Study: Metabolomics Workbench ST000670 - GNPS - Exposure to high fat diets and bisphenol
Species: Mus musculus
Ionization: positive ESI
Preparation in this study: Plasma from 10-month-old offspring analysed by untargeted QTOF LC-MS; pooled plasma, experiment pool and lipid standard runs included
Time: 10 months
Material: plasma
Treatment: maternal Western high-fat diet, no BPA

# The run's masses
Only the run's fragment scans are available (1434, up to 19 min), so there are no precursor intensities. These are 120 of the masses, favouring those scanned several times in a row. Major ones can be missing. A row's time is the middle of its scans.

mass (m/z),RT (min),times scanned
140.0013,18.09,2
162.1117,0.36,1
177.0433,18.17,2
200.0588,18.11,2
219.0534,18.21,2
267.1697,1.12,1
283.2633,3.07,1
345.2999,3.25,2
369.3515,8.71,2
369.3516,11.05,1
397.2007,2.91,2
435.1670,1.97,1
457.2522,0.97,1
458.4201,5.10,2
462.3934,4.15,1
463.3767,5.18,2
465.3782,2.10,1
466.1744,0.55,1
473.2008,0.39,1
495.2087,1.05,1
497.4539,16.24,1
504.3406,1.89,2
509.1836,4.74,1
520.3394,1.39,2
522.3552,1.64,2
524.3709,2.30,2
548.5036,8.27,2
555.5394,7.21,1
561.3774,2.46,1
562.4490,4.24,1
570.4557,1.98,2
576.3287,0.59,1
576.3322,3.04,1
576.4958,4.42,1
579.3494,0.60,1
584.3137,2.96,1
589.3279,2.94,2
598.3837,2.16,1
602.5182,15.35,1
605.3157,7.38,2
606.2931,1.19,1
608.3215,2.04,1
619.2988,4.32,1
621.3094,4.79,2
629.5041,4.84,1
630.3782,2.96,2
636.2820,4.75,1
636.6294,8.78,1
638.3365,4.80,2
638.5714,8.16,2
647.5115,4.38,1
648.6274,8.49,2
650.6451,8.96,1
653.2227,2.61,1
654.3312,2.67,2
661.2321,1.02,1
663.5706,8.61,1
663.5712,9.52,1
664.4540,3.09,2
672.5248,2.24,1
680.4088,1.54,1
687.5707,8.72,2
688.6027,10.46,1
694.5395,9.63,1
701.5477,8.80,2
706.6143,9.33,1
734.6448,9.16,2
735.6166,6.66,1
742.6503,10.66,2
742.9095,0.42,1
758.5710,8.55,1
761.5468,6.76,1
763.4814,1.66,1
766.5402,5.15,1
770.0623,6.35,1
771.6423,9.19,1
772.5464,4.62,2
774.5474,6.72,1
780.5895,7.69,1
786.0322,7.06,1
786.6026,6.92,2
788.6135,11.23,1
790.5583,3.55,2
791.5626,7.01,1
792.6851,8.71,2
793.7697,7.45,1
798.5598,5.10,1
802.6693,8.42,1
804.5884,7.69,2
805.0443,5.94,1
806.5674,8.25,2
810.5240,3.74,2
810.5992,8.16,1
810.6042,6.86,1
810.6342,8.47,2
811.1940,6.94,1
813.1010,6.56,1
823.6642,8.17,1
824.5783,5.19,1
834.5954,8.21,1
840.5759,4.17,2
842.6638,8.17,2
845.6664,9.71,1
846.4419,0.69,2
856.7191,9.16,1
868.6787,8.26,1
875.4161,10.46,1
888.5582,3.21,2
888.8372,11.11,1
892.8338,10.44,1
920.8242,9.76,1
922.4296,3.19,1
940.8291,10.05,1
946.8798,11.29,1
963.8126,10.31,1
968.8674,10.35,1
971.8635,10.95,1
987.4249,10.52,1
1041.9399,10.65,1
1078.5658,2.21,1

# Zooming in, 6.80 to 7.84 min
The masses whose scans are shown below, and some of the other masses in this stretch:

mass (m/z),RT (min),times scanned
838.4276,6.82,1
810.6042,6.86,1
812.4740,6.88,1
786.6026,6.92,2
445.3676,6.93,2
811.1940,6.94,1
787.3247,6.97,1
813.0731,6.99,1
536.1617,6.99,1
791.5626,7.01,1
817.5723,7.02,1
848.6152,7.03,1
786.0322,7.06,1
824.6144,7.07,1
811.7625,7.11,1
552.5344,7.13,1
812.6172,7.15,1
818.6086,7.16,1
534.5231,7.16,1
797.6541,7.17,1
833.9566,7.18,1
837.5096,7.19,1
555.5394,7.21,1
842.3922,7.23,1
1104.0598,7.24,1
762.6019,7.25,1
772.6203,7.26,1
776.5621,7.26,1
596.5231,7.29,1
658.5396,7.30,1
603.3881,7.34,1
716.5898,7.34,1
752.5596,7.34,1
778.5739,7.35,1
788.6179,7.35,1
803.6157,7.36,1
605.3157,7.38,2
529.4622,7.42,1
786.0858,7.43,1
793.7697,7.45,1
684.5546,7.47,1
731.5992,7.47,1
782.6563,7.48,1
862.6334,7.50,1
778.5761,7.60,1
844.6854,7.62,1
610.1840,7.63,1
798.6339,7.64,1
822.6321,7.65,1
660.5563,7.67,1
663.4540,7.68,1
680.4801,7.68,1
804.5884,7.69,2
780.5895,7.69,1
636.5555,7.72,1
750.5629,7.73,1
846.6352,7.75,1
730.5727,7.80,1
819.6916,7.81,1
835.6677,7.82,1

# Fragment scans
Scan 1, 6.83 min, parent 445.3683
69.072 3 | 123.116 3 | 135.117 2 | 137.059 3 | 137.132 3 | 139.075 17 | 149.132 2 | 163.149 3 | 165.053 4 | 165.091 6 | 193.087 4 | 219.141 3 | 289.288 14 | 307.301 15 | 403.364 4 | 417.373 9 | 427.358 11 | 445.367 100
The ion is C29H49O3+.
Peaks: m/z 445.367 C29H49O3+ (precursor); m/z 427.358 C29H47O2+; m/z 417.373 C28H49O2+; m/z 307.301 C21H39O+; m/z 289.288 C21H37+; m/z 193.087 C11H13O3+; m/z 165.091 C10H13O2+; m/z 163.149 C12H19+; m/z 149.132 C11H17+; m/z 137.132 C10H17+; m/z 135.117 C10H15+; m/z 123.116 C9H15+

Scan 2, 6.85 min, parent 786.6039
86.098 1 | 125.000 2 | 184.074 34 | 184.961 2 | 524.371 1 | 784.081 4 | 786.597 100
Fragments are those of a phosphatidylcholine. Mass fits PC 36:2, C44H84NO8P, as [M+H]+.
Peaks: m/z 786.597 C44H85NO8P+ (precursor); m/z 125.000 C2H6O4P+

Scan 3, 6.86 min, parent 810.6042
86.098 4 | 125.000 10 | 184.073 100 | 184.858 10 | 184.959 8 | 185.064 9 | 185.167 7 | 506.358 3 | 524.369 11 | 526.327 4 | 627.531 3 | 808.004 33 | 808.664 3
Fragments are those of a phosphatidylcholine. Mass fits PC 38:4, C46H84NO8P, as [M+H]+.
Peaks: m/z 526.327 C28H49NO6P+; m/z 524.369 C26H55NO7P+; m/z 125.000 C2H6O4P+

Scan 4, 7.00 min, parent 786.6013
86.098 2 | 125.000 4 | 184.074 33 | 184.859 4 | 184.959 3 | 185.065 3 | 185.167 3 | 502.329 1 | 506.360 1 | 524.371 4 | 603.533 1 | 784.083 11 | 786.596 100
[M+H]+ of PC 36:2, C44H84NO8P (rule-based lipid annotation).
Peaks: m/z 786.596 C44H85NO8P+ (precursor); m/z 603.533 C39H71O4+; m/z 524.371 C26H55NO7P+; m/z 502.329 C26H49NO6P+; m/z 125.000 C2H6O4P+

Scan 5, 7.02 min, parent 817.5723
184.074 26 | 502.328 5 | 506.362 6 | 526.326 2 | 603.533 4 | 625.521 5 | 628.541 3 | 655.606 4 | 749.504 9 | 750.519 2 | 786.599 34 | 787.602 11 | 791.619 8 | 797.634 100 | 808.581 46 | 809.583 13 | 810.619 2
Ion formula probably C46H83NaO8P+. Another ion of the same compound would help confirm this. Some main peaks are unassigned, so the spectrum may be mixed.

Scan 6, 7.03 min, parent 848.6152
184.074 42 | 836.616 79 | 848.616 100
Ion formula probably C49H87NO8P+.

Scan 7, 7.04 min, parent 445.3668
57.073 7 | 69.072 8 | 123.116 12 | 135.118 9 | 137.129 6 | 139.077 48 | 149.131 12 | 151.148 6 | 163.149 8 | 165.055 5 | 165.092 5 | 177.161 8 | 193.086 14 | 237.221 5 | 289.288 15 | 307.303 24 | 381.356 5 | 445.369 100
The ion is C29H49O3+.
Peaks: m/z 445.369 C29H49O3+ (precursor); m/z 289.288 C21H37+; m/z 237.221 C16H29O+; m/z 193.086 C11H13O3+; m/z 165.092 C10H13O2+; m/z 165.055 C9H9O3+; m/z 163.149 C12H19+; m/z 151.148 C11H19+; m/z 139.077 C8H11O2+

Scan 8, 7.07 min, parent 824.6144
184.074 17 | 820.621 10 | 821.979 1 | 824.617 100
Ion formula probably C47H87NO8P+.

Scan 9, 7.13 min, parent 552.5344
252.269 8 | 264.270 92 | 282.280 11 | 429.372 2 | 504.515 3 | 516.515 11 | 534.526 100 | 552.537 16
Fragments are those of a ceramide. Mass fits Cer 18:1;O2/17:0, C35H69NO3, as [M+H]+.
Peaks: m/z 552.537 C35H70NO3+ (precursor); m/z 534.526 C35H68NO2+; m/z 516.515 C35H66NO+; m/z 282.280 C18H36NO+; m/z 264.270 C18H34N+; m/z 252.269 C17H34N+

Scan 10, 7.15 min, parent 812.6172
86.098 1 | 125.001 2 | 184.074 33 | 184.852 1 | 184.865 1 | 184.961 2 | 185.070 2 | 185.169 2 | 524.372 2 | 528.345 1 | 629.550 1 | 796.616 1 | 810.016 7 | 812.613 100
phosphatidylcholine; PC 38:3; C46H86NO8P; [M+H]+.
Peaks: m/z 812.613 C46H87NO8P+ (precursor); m/z 524.372 C26H55NO7P+; m/z 125.001 C2H6O4P+

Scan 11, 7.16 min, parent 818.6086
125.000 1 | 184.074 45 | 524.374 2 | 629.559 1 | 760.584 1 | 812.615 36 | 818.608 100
ether phosphatidylcholine; PC O-40:7; C48H84NO7P; [M+H]+.

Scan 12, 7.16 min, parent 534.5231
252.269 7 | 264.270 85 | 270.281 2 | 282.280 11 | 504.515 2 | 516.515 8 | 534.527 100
Comes out with scan 9, and the two masses fit one molecule, C35H69NO3, as [M+H]+ there and [M+H-H2O]+ here. So this ion is probably C35H68NO2+.
Peaks: m/z 534.527 C35H68NO2+ (precursor); m/z 516.515 C35H66NO+; m/z 282.280 C18H36NO+; m/z 264.270 C18H34N+; m/z 252.269 C17H34N+

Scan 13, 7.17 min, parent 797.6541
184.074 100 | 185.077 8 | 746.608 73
Ion C46H90N2O6P+, likely [M+H]+ of C46H89N2O6P; structure open.
Peaks: m/z 746.608 C45H83N2O4P+•

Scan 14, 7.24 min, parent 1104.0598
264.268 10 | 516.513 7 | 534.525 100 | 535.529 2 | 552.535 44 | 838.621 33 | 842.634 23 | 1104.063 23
Ion formula probably C70H139N2O6+. A better scan would help confirm this. Some main peaks are unassigned, so the spectrum may be mixed.

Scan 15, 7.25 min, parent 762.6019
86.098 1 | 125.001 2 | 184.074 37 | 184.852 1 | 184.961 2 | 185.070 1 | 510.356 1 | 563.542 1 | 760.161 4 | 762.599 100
Lipid: PC 34:0 (C42H84NO8P, [M+H]+).
Peaks: m/z 762.599 C42H85NO8P+ (precursor); m/z 125.001 C2H6O4P+

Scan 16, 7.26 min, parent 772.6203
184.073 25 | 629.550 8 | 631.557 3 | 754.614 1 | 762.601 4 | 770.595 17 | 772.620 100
ether phosphatidylcholine; PC O-36:2; C44H86NO7P; [M+H]+.
Peaks: m/z 772.620 C44H87NO7P+ (precursor); m/z 629.550 C41H73O4+

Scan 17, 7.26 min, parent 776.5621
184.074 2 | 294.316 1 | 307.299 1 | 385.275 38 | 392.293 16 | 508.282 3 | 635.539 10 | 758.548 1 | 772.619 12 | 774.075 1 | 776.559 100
The ion is C45H79NO7P+.
Peaks: m/z 776.559 C45H79NO7P+ (precursor); m/z 508.282 C27H43NO6P+

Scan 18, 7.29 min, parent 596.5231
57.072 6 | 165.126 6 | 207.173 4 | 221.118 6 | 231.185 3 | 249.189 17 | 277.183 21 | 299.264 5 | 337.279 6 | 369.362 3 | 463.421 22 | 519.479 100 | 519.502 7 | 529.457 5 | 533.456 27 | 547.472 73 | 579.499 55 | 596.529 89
Ion formula probably C36H70NO5+.
Peaks: m/z 596.529 C36H70NO5+ (precursor); m/z 579.499 C36H67O5+; m/z 547.472 C35H63O4+; m/z 533.456 C34H61O4+; m/z 519.479 C34H63O3+; m/z 463.421 C33H53N+•; m/z 221.118 C13H17O3+

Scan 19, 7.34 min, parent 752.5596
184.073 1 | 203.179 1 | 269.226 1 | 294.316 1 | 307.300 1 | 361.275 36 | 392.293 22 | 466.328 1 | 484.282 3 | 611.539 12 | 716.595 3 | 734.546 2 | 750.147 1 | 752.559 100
The ion is C43H79NO7P+.
Peaks: m/z 752.559 C43H79NO7P+ (precursor); m/z 734.546 C43H77NO6P+; m/z 611.539 C41H71O3+; m/z 484.282 C25H43NO6P+; m/z 361.275 C23H37O3+; m/z 307.300 C21H39O+

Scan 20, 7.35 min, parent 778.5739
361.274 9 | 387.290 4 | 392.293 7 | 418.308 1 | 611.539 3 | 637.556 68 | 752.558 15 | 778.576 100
Ion C45H81NO7P+, likely [M+H]+ of C45H80NO7P; structure open.
Peaks: m/z 778.576 C45H81NO7P+ (precursor); m/z 752.558 C43H79NO7P+; m/z 637.556 C43H73O3+; m/z 392.293 C20H43NO4P+; m/z 387.290 C25H39O3+; m/z 361.274 C23H37O3+

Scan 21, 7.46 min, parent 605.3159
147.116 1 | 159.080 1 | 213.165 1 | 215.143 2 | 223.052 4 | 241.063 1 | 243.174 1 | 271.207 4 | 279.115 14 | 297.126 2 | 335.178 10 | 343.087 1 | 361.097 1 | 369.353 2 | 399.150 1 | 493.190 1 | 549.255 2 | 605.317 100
[M+H]+, C33H50O6P2, CC(C)(C)c1ccc(OP2OCC3(CO2)COP(Oc2ccc(C(C)(C)C)cc2C(C)(C)C)OC3)c(C(C)(C)C)c1, Bis (2,4-di-tert-butylphenyl) pentaerythritol diphosphite [level 2].
Peaks: m/z 605.317 C33H51O6P2+ (precursor); m/z 335.178 C19H28O3P+; m/z 279.115 C15H20O3P+; m/z 271.207 C19H27O+; m/z 243.174 C17H23O+; m/z 223.052 C11H12O3P+; m/z 215.143 C15H19O+; m/z 213.165 C16H21+; m/z 159.080 C11H11O+

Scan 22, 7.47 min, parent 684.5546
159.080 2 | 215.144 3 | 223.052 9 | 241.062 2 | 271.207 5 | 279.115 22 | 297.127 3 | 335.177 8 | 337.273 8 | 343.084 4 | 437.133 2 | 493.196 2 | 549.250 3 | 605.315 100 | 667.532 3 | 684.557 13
Ion formula probably C43H74NO5+. Some main peaks are unassigned, so the spectrum may be mixed.

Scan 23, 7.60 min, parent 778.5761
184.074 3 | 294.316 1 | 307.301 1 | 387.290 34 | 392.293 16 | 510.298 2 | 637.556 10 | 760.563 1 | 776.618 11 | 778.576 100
The ion is C45H81NO7P+. Class: Glycerophospholipids.
Peaks: m/z 778.576 C45H81NO7P+ (precursor); m/z 637.556 C43H73O3+; m/z 510.298 C27H45NO6P+; m/z 387.290 C25H39O3+

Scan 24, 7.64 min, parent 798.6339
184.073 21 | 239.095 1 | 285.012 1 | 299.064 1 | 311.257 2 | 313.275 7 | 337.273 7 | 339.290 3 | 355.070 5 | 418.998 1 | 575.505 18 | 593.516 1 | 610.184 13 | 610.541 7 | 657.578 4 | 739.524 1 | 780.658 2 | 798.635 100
ether phosphatidylcholine; PC O-38:3; C46H88NO7P; [M+H]+.
Peaks: m/z 798.635 C46H89NO7P+ (precursor); m/z 575.505 C37H67O4+; m/z 339.290 C21H39O3+; m/z 337.273 C21H37O3+; m/z 313.275 C19H37O3+; m/z 311.257 C19H35O3+

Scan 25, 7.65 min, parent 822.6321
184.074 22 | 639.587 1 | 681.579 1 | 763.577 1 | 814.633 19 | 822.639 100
Ion C48H89NO7P+, likely [M+H]+ of C48H88NO7P; structure open.

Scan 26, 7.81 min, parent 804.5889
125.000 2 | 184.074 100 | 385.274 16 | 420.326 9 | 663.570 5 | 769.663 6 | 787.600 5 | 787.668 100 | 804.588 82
The ion is C47H83NO7P+. Class: Glycerophospholipids.

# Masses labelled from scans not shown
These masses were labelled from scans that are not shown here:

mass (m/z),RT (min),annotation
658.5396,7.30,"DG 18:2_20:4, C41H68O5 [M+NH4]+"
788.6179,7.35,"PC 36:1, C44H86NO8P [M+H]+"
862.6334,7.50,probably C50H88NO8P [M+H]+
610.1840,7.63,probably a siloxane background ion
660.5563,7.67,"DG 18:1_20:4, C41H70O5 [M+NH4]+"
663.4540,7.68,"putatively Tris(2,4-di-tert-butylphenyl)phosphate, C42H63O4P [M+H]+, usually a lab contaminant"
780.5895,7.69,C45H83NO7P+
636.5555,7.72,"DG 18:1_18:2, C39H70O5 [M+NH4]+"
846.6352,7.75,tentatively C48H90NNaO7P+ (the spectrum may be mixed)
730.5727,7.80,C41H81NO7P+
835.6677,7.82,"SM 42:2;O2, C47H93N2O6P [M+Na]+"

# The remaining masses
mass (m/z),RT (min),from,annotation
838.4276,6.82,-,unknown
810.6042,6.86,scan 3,"PC 38:4, C46H84NO8P [M+H]+"
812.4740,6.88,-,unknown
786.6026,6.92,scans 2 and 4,"PC 36:2, C44H84NO8P [M+H]+"
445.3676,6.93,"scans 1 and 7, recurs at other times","C29H49O3+ (perhaps background, or a peak's tail)"
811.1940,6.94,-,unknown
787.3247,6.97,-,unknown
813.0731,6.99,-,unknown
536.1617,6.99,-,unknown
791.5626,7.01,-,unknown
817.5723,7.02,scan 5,tentatively C46H83NaO8P+ (the spectrum may be mixed)
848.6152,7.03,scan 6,tentatively C49H87NO8P+
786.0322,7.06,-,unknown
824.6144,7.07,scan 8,tentatively C47H87NO8P+
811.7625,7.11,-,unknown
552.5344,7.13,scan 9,"Cer 18:1;O2/17:0, C35H69NO3 [M+H]+"
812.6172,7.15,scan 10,"PC 38:3, C46H86NO8P [M+H]+"
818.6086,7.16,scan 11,"PC O-40:7, C48H84NO7P [M+H]+"
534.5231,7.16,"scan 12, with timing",probably [M+H-H2O]+ of the molecule that gives 552.5344 (Cer 18:1;O2/17:0)
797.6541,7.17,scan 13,probably C46H89N2O6P [M+H]+
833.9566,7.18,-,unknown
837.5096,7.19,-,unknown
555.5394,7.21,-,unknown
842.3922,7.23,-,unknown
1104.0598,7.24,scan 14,tentatively C70H139N2O6+ (the spectrum may be mixed)
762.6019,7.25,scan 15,"PC 34:0, C42H84NO8P [M+H]+"
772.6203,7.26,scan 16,"PC O-36:2, C44H86NO7P [M+H]+"
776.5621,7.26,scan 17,C45H79NO7P+
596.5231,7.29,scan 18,tentatively C36H70NO5+
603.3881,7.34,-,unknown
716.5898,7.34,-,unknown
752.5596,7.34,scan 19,C43H79NO7P+
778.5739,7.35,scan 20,probably C45H80NO7P [M+H]+
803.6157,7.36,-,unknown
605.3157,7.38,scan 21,"putatively Bis (2,4-di-tert-butylphenyl) pentaerythritol diphosphite, C33H50O6P2 [M+H]+, usually a lab contaminant"
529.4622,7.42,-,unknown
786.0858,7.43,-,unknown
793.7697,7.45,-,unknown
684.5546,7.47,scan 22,tentatively C43H74NO5+ (the spectrum may be mixed)
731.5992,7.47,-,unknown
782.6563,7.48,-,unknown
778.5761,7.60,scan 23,C45H81NO7P+
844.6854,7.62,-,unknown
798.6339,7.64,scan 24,"PC O-38:3, C46H88NO7P [M+H]+"
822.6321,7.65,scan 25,probably C48H88NO7P [M+H]+
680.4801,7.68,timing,"probably [M+NH4]+ of the molecule that gives 663.4540 (putatively Tris(2,4-di-tert-butylphenyl)phosphate), usually a lab contaminant"
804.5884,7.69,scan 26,C47H83NO7P+
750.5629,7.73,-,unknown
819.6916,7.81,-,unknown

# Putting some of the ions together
- At 7.13 min, 2 masses probably come from one molecule, Cer 18:1;O2/17:0 (C35H69NO3): 552.5344 [M+H]+ and 534.5231 [M+H-H2O]+.
- At 7.68 min, 2 masses probably come from one molecule, putatively Tris(2,4-di-tert-butylphenyl)phosphate (C42H63O4P), usually a lab contaminant: 663.4540 [M+H]+ and 680.4801 [M+NH4]+.